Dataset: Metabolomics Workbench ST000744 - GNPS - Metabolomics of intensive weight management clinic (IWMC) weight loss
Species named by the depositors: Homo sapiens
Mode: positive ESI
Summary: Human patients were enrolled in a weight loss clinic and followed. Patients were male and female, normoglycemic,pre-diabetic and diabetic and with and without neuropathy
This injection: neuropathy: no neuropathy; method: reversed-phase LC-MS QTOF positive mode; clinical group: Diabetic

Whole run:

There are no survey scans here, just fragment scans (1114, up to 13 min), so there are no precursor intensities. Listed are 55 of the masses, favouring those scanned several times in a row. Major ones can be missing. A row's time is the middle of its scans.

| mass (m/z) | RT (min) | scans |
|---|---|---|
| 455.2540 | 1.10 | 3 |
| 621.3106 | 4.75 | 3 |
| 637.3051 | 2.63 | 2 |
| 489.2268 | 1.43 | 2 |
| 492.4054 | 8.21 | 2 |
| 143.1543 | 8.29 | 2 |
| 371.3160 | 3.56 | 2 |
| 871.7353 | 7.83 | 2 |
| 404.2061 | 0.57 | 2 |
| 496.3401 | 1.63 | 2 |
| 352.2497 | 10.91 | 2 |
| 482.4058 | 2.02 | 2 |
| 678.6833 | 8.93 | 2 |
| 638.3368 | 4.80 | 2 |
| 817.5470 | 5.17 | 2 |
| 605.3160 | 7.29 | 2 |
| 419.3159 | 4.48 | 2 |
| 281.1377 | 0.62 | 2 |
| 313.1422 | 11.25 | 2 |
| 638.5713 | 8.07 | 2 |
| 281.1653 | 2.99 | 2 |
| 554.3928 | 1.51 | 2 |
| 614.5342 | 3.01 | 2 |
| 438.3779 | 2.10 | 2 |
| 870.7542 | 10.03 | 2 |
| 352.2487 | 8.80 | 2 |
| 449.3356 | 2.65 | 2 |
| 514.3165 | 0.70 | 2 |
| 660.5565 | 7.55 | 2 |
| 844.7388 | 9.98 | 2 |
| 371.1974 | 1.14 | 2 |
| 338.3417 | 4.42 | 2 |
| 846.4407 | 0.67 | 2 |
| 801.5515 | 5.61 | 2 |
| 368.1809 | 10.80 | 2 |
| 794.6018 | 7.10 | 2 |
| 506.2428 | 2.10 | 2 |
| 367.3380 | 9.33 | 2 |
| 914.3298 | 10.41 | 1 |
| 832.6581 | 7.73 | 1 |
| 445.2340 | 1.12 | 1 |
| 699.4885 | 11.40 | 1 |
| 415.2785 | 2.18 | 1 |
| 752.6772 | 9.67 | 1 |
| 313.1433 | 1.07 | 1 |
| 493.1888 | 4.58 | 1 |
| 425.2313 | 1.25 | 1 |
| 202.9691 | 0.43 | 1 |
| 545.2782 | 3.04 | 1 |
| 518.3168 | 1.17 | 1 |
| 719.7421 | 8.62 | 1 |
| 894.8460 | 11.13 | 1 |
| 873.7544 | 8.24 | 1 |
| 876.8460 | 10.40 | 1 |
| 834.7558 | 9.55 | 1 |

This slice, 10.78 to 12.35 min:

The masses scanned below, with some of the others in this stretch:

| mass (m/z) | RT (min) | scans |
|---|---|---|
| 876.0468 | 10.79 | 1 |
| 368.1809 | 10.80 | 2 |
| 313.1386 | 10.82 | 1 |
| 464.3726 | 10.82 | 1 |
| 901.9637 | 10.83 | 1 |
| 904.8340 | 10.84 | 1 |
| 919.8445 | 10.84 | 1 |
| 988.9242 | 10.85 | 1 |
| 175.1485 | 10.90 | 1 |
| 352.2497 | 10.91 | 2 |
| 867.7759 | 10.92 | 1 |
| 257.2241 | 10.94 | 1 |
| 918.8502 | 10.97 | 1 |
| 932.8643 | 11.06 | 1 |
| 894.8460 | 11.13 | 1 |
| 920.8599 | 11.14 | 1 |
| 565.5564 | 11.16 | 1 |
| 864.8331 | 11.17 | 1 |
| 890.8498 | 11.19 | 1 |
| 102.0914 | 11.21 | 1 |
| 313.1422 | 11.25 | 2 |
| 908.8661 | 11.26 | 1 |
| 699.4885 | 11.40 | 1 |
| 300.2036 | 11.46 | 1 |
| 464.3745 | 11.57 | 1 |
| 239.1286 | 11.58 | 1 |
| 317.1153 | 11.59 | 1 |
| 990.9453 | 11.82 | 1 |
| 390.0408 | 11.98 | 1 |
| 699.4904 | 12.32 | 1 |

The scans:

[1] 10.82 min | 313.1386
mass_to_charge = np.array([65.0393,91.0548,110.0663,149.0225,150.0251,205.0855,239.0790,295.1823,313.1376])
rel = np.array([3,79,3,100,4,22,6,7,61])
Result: Candidate ion formulas, none certain: C14H21N2O6+ 0.62. Top candidate: [M+H]+ of C14H20N2O6. If C14H21N2O6+: assigned ions: 205.0855 C12H13O3+, 149.0225 C8H5O3+, 91.0548 C7H7+.

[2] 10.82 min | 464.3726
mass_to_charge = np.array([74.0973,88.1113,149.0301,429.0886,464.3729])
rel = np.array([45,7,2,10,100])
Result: Ion formula probably C28H50NO4+. This scan alone may not settle the call. Confidence 0.73.
Annotated peaks: 74.0973: C4H12N+; 88.1113: C5H14N+; 464.3729: precursor

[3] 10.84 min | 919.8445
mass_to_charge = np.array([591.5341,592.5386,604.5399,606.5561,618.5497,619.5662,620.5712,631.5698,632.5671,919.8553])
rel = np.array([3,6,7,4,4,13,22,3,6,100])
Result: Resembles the [M+NH4]+ spectrum of TG 53:2 (m/z 890.8171); the precursor differs by +CH3N. That gives C57H107NO6 ([M+NH4]+). The scaffold is a hypothesis.
Annotated peaks: 591.5341: C38H71O4+

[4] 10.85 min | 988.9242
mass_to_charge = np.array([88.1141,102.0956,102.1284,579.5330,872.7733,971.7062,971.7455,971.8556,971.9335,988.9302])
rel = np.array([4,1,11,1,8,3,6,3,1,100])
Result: Ion formula probably C63H122NO6+. This scan alone may not settle the call.

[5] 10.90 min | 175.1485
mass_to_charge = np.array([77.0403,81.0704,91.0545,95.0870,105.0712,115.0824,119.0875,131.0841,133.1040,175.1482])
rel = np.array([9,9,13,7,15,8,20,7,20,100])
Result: Ion formula probably C13H19+. May be an in-source fragment.

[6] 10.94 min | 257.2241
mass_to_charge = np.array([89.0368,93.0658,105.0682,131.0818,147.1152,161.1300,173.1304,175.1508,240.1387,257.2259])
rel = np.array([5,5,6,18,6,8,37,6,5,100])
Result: By mass alone: 131.0818 C5H11N2O2+.

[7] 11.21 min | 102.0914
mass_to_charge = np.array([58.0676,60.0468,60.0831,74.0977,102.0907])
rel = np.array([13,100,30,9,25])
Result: Ion formula probably C5H12NO+. Much of the strong signal is not assigned to this ion.

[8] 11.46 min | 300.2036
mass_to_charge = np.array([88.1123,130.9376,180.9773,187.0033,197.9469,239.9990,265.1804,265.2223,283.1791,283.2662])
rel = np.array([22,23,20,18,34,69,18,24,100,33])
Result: Ion formula probably C12H30NO7+.

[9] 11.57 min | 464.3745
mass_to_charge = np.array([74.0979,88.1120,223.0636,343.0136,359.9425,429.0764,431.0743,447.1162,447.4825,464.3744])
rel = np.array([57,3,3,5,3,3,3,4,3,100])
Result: Ion formula probably C28H50NO4+. This scan alone may not settle the call.

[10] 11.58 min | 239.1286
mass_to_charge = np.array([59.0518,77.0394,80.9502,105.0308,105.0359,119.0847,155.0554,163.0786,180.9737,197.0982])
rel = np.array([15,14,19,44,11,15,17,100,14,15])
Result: By mass alone: 119.0847 C9H11+.

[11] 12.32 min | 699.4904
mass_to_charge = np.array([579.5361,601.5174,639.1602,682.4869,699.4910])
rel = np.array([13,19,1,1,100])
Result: C37H73NaO8P+; most likely C37H73O8P as [M+Na]+. No structure assigned. Confidence 0.74. Class: Glycerophospholipids. This scan alone may not settle the call.
Annotated peaks: 601.5174: C37H70NaO4+ (loss of H3PO4); 699.4910: precursor

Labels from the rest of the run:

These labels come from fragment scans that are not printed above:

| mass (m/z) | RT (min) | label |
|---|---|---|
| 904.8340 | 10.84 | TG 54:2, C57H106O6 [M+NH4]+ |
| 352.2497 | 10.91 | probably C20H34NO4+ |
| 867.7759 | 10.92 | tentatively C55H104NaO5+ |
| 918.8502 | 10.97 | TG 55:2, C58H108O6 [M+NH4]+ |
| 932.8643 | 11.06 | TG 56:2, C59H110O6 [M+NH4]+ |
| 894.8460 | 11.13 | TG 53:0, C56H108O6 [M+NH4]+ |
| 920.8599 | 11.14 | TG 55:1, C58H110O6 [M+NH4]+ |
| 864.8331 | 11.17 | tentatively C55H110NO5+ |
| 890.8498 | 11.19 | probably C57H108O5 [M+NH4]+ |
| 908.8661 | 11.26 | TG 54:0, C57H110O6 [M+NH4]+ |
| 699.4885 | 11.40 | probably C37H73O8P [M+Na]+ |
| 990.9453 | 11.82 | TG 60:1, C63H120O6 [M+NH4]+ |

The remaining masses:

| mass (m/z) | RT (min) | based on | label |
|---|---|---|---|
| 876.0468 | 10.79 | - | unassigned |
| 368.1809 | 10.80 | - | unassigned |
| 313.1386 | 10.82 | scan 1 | unassigned |
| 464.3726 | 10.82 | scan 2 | tentatively C28H50NO4+ |
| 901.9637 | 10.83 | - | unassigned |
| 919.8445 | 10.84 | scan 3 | probably C57H107NO6 [M+NH4]+ |
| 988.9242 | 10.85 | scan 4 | tentatively C63H122NO6+ |
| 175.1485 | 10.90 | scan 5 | tentatively C13H19+ |
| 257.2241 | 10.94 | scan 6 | unassigned |
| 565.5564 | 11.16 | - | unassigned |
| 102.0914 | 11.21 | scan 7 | tentatively C5H12NO+ (the spectrum may be mixed) |
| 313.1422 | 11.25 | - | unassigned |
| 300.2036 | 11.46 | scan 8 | tentatively C12H30NO7+ |
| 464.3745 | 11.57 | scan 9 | tentatively C28H50NO4+ |
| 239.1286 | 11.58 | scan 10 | unassigned |
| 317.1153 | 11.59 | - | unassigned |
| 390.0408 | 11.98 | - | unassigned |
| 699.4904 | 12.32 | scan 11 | probably C37H73O8P [M+Na]+ |